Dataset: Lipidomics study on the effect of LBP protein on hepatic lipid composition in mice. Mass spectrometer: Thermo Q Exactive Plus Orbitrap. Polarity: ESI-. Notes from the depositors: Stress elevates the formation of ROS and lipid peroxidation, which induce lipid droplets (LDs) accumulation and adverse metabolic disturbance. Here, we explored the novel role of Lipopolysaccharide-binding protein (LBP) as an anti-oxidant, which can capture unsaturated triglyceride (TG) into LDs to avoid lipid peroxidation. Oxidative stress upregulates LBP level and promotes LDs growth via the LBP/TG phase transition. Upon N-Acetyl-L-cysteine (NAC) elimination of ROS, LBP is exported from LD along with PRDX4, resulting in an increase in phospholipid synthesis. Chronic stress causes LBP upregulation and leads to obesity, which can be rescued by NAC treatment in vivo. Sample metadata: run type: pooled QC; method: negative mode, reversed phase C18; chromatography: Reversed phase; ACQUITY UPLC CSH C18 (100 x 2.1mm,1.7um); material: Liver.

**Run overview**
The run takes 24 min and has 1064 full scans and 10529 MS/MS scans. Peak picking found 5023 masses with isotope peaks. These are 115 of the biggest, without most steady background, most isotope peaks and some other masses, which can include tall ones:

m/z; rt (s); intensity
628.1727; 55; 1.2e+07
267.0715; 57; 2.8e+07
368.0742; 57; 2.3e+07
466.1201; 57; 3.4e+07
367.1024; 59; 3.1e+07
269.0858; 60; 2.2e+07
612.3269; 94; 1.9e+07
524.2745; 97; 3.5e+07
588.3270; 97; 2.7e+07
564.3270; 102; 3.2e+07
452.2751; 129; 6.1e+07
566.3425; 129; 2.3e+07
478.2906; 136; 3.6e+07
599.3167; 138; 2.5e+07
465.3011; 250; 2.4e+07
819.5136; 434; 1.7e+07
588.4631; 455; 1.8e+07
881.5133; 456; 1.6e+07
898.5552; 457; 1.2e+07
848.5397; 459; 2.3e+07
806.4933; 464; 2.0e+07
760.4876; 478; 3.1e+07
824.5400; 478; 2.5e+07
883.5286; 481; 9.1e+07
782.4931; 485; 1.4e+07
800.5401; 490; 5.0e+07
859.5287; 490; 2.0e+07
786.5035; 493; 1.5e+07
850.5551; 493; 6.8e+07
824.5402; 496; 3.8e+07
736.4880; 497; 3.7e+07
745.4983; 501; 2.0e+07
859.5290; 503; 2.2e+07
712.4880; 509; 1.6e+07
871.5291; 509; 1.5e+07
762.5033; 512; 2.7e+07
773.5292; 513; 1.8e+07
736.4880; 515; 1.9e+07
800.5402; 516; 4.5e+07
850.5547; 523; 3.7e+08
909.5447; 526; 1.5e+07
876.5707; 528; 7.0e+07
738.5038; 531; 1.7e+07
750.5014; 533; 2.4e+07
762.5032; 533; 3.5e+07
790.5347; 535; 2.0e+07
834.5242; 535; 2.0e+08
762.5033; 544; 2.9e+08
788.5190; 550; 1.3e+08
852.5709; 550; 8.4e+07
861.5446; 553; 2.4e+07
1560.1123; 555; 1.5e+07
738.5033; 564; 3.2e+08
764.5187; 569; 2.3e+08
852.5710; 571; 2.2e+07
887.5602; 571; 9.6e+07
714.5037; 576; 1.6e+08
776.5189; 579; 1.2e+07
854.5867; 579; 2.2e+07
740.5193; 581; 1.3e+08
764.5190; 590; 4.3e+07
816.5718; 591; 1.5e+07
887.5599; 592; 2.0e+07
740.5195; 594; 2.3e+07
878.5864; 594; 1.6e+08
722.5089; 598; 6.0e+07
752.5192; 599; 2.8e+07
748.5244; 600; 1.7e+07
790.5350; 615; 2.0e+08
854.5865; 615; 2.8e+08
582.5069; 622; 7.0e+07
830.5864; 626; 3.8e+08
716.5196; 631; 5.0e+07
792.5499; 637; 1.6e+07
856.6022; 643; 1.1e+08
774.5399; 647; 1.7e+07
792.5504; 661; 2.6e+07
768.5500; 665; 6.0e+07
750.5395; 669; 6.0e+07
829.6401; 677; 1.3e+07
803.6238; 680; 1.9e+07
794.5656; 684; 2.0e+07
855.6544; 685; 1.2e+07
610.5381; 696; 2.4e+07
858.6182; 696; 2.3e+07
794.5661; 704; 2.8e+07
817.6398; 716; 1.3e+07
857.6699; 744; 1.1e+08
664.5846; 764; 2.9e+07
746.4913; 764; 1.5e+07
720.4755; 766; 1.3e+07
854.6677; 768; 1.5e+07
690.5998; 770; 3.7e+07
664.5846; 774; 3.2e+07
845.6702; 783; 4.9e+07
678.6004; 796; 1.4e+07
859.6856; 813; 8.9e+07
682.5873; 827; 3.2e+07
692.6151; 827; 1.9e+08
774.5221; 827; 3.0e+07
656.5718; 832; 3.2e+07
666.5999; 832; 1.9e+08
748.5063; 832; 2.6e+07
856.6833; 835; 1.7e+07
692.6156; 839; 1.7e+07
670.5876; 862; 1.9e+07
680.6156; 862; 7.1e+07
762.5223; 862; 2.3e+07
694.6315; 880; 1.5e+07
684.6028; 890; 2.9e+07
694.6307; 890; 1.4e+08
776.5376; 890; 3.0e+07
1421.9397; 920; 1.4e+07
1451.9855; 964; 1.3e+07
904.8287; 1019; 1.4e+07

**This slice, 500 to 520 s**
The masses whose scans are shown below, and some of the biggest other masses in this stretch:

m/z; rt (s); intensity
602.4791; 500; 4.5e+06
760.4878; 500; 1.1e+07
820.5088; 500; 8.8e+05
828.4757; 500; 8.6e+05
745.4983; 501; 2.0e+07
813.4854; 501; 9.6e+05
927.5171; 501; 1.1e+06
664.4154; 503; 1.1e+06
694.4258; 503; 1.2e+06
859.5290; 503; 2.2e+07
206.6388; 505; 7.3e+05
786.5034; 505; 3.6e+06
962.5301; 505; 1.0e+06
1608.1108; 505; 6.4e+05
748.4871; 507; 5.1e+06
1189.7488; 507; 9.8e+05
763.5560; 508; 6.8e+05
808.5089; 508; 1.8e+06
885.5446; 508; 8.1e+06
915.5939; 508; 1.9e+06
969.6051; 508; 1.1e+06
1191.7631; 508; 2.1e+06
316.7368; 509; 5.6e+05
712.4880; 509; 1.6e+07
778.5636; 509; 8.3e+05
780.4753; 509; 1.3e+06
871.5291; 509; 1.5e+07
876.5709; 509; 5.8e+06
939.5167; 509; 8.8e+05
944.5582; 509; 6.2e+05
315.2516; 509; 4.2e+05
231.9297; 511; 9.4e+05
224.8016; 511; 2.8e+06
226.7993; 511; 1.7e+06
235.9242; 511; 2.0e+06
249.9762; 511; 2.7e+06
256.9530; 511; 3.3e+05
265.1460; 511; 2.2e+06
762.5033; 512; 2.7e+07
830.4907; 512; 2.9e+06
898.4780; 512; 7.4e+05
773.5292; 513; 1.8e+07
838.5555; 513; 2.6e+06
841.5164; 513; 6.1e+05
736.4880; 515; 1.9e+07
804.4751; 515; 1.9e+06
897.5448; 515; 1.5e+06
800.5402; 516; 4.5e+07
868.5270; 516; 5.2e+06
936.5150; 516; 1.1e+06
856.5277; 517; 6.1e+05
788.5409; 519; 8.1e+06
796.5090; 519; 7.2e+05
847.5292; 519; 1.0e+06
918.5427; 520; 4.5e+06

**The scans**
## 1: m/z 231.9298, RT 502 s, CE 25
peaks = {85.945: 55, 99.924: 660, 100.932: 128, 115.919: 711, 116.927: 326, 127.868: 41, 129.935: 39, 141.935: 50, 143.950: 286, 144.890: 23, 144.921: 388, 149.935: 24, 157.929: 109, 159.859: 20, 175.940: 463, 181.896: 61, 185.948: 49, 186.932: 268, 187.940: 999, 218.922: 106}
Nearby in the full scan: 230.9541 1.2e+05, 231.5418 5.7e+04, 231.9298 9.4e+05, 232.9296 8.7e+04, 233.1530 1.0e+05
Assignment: Reads as inorganic or metal-containing ion.

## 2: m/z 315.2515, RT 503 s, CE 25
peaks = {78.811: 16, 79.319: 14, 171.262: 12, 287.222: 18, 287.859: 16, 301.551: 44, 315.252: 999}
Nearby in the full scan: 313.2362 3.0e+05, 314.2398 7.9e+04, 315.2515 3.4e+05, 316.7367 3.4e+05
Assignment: Composition C18H35O4-; not identified further. A better scan would help confirm this.

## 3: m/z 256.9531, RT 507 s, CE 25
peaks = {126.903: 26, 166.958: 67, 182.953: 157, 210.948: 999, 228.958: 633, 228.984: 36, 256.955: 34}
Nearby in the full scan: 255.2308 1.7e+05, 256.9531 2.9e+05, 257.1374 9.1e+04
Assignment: Reads as inorganic or metal-containing ion.

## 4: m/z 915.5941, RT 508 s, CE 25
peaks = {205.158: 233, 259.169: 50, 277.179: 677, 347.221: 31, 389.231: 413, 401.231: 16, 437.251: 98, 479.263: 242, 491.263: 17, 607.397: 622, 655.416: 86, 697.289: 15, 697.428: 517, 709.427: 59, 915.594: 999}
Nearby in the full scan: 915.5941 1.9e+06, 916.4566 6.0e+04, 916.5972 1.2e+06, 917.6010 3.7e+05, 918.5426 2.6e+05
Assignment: [M-H]- of C56H84O10; a weak lead is CC(C)(C)c1cc(CCC(=O)OCC(CO)(COC(=O)CCc2cc(C(C)(C)C)c(O)c(C(C)(C)C)c2)COC(=O)CCc2cc(C(C)(C)C)c(O)c(C(C)(C)C)c2)cc(C(C)(C)C)c1O or something close to it. Class: Benzene and substituted derivatives.
Ranked candidates for C56H84O10 [M-H]-: CC(C)(C)c1cc(CCC(=O)OCC(CO)(COC(=O)CCc2cc(C(C)(C)C)c(O)c(C(C)(C)C)c2)COC(=O)CCc2cc(C(C)(C)C)c(O)c(C(C)(C)C)c2)cc(C(C)(C)C)c1O 0.37; other 0.63
Fragment ions: 915.594 C56H83O10- precursor; 709.427 C42H61O9-; 697.428 C41H61O9-; 655.416 C39H59O8-; 607.397 C38H55O6-; 479.263 C26H39O8-; 437.251 C24H37O7-; 389.231 C23H33O5-; 277.179 C17H25O3-; 205.158 C14H21O-

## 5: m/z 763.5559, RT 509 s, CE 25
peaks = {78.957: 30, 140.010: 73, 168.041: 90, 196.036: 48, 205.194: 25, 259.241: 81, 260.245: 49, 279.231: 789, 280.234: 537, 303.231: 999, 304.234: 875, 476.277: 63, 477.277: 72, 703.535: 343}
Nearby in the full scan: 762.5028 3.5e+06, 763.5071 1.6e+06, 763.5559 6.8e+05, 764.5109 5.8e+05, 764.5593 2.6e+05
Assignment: Tentatively the lipid SM 34:1;O3 (C39H79N2O7P, [M+HCOO]-). The spectrum may be mixed.
Fragment ions: 703.535 C38H76N2O7P-; 303.231 C20H31O2-; 279.231 C18H31O2-; 259.241 C19H31-; 196.036 C5H11NO5P-; 168.041 C4H11NO4P-

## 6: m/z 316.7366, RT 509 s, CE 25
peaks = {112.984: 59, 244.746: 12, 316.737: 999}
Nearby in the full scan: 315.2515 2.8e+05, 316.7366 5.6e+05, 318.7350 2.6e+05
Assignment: Reads as inorganic or metal-containing ion. A better scan would help confirm this.

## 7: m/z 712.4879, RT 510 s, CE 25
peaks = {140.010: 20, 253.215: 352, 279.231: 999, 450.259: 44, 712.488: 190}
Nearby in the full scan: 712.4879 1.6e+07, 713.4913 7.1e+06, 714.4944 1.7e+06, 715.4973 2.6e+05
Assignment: [M-H]- of PE 16:1_18:2, C39H72NO8P (rule-based lipid annotation).
Fragment ions: 712.488 C39H71NO8P- precursor; 450.259 C21H41NO7P-; 279.231 C18H31O2-; 253.215 C16H29O2-

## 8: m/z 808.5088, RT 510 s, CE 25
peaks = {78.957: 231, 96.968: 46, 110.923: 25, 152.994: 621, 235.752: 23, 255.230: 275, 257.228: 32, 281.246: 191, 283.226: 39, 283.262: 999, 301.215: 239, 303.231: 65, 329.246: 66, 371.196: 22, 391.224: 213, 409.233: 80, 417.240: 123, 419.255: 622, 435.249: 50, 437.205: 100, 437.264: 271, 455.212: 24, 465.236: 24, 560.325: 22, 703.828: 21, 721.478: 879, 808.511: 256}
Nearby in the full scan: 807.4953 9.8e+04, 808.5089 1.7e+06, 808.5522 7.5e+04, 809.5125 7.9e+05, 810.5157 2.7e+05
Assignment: phosphatidylserine; PS 18:0_20:5; C44H76NO10P; [M-H]-. Chain lengths come from the fragments; sn-positions and double-bond positions are open.
Fragment ions: 808.511 C44H75NO10P- precursor; 721.478 C41H70O8P-; 437.264 C21H42O7P-; 435.249 C21H40O7P-; 417.240 C28H33O3-; 409.233 C19H38O7P-; 391.224 C26H31O3-; 329.246 C22H33O2-; 303.231 C20H31O2-; 301.215 C20H29O2-; 283.262 C18H35O2-; 281.246 C18H33O2-; 255.230 C16H31O2-; 152.994 C3H6O5P-

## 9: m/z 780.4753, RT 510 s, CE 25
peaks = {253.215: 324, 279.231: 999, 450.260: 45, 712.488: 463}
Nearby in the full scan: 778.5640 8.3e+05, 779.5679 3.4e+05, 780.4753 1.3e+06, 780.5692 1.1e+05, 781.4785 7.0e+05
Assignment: Comes out with scan 7, and the two masses fit one molecule, C39H72NO8P, as [M-H]- there and [M-H+HCOONa]- here. [M-H+HCOONa]- of PE 34:3, C39H72NO8P. This ion alone may not settle the call.
Fragment ions: 712.488 C39H71NO8P-; 450.260 C21H41NO7P-; 279.231 C18H31O2-; 253.215 C16H29O2-

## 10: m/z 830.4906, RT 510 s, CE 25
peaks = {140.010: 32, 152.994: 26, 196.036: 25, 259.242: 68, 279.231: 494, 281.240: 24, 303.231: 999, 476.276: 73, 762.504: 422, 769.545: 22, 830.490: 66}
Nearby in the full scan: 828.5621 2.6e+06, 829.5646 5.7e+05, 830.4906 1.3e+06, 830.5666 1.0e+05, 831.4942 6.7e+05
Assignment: Probably PE 38:6, C43H74NO8P, as [M-H+HCOONa]-. This ion alone may not settle the call.
Fragment ions: 830.490 C44H74NNaO10P- precursor; 762.504 C43H73NO8P-; 303.231 C20H31O2-; 279.231 C18H31O2-; 259.242 C19H31-

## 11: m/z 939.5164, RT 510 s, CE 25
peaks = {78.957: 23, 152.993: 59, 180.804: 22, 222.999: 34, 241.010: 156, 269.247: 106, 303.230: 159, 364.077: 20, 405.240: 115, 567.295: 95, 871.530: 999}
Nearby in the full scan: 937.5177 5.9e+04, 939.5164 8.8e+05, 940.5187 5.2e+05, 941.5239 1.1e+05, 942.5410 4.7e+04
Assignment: Tentatively the lipid PI 37:4 (C46H81O13P, [M-H+HCOONa]-). This ion alone may not settle the call.
Fragment ions: 871.530 C46H80O13P-; 405.240 C27H33O3-; 303.230 C20H31O2-; 269.247 C17H33O2-

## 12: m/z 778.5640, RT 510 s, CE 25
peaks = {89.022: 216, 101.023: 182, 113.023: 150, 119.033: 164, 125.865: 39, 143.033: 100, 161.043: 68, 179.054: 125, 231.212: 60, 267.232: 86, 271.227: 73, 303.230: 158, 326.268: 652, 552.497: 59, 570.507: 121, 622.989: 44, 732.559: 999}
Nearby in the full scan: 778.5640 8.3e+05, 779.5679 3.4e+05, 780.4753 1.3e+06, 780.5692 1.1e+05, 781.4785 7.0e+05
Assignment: Composition C41H80NO12-; not identified further.
Fragment ions: 732.559 C40H78NO10-; 570.507 C34H68NO5-; 552.497 C34H66NO4-; 326.268 C19H36NO3-; 303.230 C20H31O2-; 271.227 C16H31O3-; 179.054 C6H11O6-; 161.043 C6H9O5-; 143.033 C6H7O4-; 119.033 C4H7O4-; 113.023 C5H5O3-

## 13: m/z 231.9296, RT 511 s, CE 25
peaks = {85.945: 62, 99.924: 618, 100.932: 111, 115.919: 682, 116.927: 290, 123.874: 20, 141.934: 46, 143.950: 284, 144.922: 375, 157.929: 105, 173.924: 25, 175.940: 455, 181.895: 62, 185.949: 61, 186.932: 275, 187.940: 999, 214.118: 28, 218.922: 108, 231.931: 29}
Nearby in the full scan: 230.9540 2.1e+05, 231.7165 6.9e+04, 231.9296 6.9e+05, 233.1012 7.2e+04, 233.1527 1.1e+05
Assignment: Reads as inorganic or metal-containing ion.

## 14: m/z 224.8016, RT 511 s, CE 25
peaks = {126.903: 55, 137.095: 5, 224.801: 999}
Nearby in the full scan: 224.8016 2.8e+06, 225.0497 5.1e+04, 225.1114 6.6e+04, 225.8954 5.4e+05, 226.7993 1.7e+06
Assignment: Reads as inorganic or metal-containing ion. A better scan would help confirm this.

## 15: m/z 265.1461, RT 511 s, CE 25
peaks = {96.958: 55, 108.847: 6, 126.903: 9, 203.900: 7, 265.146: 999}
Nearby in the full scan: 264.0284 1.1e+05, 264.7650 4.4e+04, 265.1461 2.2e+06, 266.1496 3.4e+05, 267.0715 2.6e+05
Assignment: Composition C12H25O4S-; not identified further. A better scan would help confirm this.

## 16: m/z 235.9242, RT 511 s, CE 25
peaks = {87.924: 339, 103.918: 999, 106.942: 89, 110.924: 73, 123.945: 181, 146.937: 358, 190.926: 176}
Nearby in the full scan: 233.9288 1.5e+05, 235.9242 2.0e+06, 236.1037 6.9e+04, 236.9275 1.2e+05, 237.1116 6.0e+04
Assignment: Reads as inorganic or metal-containing ion.

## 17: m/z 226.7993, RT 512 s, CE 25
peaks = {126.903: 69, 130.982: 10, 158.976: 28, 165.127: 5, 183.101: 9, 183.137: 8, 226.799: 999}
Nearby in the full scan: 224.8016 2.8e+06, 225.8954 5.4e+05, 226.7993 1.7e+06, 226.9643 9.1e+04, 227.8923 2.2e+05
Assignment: Reads as inorganic or metal-containing ion.

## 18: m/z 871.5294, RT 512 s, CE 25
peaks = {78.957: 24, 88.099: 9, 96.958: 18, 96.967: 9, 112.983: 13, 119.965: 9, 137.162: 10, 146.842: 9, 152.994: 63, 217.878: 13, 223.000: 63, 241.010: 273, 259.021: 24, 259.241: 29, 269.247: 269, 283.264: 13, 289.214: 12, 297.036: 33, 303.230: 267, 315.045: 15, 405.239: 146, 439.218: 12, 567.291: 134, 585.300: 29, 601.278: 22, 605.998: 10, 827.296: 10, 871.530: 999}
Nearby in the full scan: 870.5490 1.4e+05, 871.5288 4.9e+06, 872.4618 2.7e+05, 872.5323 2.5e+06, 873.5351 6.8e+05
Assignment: Appears at about the same time as scan 11, and the two masses fit one molecule, C46H81O13P, as [M-H+HCOONa]- there and [M-H]- here. PI 17:0_20:4, C46H81O13P, [M-H]-; phosphatidylinositol by its class-specific fragments. Double-bond positions are not determined.
Fragment ions: 871.530 C46H80O13P- precursor; 585.300 C26H50O12P-; 567.291 C26H48O11P-; 405.239 C20H38O6P-; 303.230 C20H31O2-; 297.036 C9H14O9P-; 269.247 C17H33O2-; 259.241 C19H31-; 259.021 C6H12O9P-; 241.010 C6H10O8P-; 223.000 C6H8O7P-

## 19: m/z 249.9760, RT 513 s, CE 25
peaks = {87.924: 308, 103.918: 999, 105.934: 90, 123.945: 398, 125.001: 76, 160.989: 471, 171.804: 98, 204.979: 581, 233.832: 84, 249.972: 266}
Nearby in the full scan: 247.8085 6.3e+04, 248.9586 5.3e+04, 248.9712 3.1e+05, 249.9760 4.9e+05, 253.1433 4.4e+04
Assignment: Reads as inorganic or metal-containing ion.

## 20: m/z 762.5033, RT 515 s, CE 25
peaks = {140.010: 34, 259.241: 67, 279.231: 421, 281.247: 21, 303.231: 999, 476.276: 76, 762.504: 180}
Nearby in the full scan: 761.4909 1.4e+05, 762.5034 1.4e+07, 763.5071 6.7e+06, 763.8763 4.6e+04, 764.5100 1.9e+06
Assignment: Appears at about the same time as scan 10, and together they fit one molecule, C43H74NO8P, as [M-H+HCOONa]- there and [M-H]- here. Level 3: PE 18:2_20:4 | C43H74NO8P | [M-H]-. Double-bond positions are not determined.
Fragment ions: 762.504 C43H73NO8P- precursor; 476.276 C23H43NO7P-; 303.231 C20H31O2-; 279.231 C18H31O2-; 259.241 C19H31-

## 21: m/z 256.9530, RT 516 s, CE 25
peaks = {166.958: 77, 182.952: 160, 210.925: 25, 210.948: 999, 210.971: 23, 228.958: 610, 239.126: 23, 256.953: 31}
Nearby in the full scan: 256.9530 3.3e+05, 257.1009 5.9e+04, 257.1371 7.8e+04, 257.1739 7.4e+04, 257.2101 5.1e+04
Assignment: Reads as inorganic or metal-containing ion.

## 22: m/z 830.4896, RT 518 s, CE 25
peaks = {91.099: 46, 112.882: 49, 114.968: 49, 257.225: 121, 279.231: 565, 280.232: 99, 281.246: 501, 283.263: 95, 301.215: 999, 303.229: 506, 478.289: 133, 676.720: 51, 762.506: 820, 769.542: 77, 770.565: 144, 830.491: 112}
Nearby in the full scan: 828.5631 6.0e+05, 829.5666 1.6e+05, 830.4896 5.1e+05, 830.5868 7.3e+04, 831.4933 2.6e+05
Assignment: Probably PE 38:6, C43H74NO8P, as [M-H+HCOONa]-. This ion alone may not settle the call.
Fragment ions: 830.491 C44H74NNaO10P- precursor; 478.289 C21H46NNaO7P-; 301.215 C20H29O2-; 283.263 C18H35O2-; 281.246 C18H33O2-; 279.231 C18H31O2-; 257.225 C19H29-

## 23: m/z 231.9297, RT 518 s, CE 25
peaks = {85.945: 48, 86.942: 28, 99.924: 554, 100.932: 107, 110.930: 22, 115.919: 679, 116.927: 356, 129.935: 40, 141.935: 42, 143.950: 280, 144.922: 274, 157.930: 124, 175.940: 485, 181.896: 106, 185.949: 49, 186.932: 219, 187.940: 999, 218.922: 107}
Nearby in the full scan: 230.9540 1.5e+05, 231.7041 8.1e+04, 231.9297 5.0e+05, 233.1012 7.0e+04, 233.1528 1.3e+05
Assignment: Reads as inorganic or metal-containing ion.

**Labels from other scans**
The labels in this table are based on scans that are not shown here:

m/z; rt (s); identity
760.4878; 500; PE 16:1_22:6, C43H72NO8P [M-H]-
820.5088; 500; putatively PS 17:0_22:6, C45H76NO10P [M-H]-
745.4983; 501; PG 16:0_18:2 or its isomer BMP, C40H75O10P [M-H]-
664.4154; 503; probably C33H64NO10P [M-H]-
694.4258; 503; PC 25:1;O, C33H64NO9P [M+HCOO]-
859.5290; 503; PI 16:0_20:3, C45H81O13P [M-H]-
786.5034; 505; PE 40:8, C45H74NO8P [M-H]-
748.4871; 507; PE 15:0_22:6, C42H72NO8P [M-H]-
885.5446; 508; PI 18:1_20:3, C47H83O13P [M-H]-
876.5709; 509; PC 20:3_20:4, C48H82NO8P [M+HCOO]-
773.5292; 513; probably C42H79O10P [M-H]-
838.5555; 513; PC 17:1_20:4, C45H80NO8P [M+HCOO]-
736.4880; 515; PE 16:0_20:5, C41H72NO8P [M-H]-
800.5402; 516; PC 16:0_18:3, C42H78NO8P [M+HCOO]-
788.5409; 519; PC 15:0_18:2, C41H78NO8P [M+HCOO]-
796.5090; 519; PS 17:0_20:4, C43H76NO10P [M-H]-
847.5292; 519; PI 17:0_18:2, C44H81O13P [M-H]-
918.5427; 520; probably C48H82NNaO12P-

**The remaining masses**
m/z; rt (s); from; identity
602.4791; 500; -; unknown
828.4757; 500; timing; probably [M-H+HCOONa]- of the molecule that gives 760.4878 (PE 16:1_22:6)
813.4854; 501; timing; probably [M-H+HCOONa]- of the molecule that gives 745.4983 (PG 16:0_18:2 or its isomer BMP)
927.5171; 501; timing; probably [M-H+HCOONa]- of the molecule that gives 859.5290 (PI 16:0_20:3)
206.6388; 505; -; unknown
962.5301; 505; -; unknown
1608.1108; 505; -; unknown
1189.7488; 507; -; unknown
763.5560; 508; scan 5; tentatively SM 34:1;O3, C39H79N2O7P [M+HCOO]- (the spectrum may be mixed)
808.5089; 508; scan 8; PS 18:0_20:5, C44H76NO10P [M-H]-
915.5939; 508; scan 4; tentatively CC(C)(C)c1cc(CCC(=O)OCC(CO)(COC(=O)CCc2cc(C(C)(C)C)c(O)c(C(C)(C)C)c2)COC(=O)CCc2cc(C(C)(C)C)c(O)c(C(C)(C)C)c2)cc(C(C)(C)C)c1O or an isomer, C56H84O10 [M-H]-, usually a lab contaminant
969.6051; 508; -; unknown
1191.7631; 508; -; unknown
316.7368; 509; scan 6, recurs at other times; probably an inorganic or metal-containing ion (perhaps background, or a peak's tail)
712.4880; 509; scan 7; PE 16:1_18:2, C39H72NO8P [M-H]-
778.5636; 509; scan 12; C41H80NO12-
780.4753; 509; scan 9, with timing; probably [M-H+HCOONa]- of the molecule that gives 712.4880 (PE 16:1_18:2)
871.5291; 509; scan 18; PI 17:0_20:4, C46H81O13P [M-H]-
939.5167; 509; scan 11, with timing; probably [M-H+HCOONa]- of the molecule that gives 871.5291 (PI 17:0_20:4)
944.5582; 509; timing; probably [M+HCOO+HCOONa]- of the molecule that gives 876.5709 (PC 20:3_20:4)
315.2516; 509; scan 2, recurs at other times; probably C18H35O4- (perhaps background, or a peak's tail)
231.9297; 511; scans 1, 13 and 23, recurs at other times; probably an inorganic or metal-containing ion (perhaps background, or a peak's tail)
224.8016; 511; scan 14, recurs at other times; probably an inorganic or metal-containing ion (perhaps background, or a peak's tail)
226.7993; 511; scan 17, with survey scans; probably an isotope peak of 224.8016
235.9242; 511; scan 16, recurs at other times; probably an inorganic or metal-containing ion (perhaps background, or a peak's tail)
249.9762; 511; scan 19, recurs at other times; probably an inorganic or metal-containing ion (perhaps background, or a peak's tail)
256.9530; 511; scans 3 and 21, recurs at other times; probably an inorganic or metal-containing ion (perhaps background, or a peak's tail)
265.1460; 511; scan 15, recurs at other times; probably C12H25O4S- (perhaps background, or a peak's tail)
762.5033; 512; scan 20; PE 18:2_20:4, C43H74NO8P [M-H]-
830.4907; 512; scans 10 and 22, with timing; probably [M-H+HCOONa]- of the molecule that gives 762.5033 (PE 18:2_20:4)
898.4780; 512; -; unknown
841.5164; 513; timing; probably [M-H+HCOONa]- of the molecule that gives 773.5292 (C42H79O10P)
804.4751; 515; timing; probably [M-H+HCOONa]- of the molecule that gives 736.4880 (PE 16:0_20:5)
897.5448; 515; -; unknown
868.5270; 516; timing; probably [M+HCOO+HCOONa]- of the molecule that gives 800.5402 (PC 16:0_18:3)
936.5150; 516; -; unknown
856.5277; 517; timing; probably [M+HCOO+HCOONa]- of the molecule that gives 788.5409 (PC 15:0_18:2)

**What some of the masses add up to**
- At 500 s, 2 masses probably come from one molecule, PE 16:1_22:6 (C43H72NO8P): 760.4878 [M-H]- and 828.4757 [M-H+HCOONa]-.
- At 501 s, 2 masses probably come from one molecule, PG 16:0_18:2 or its isomer BMP (C40H75O10P): 745.4983 [M-H]- and 813.4854 [M-H+HCOONa]-.
- At 503 s, 2 masses probably come from one molecule, PI 16:0_20:3 (C45H81O13P): 859.5290 [M-H]- and 927.5171 [M-H+HCOONa]-.
- At 509 s, 2 masses probably come from one molecule, PE 16:1_18:2 (C39H72NO8P): 712.4880 [M-H]- and 780.4753 [M-H+HCOONa]-.
- At 509 s, 2 masses probably come from one molecule, PI 17:0_20:4 (C46H81O13P): 871.5291 [M-H]- and 939.5167 [M-H+HCOONa]-.
- At 509 s, 2 masses probably come from one molecule, PC 20:3_20:4 (C48H82NO8P): 876.5709 [M+HCOO]- and 944.5582 [M+HCOO+HCOONa]-.
- At 512 s, 2 masses probably come from one molecule, PE 18:2_20:4 (C43H74NO8P): 762.5033 [M-H]- and 830.4907 [M-H+HCOONa]-.
- At 513 s, 2 masses probably come from one molecule, C42H79O10P: 773.5292 [M-H]- and 841.5164 [M-H+HCOONa]-.
- At 515 s, 2 masses probably come from one molecule, PE 16:0_20:5 (C41H72NO8P): 736.4880 [M-H]- and 804.4751 [M-H+HCOONa]-.
- At 516 s, 2 masses probably come from one molecule, PC 16:0_18:3 (C42H78NO8P): 800.5402 [M+HCOO]- and 868.5270 [M+HCOO+HCOONa]-.
- At 519 s, 2 masses probably come from one molecule, PC 15:0_18:2 (C41H78NO8P): 788.5409 [M+HCOO]- and 856.5277 [M+HCOO+HCOONa]-.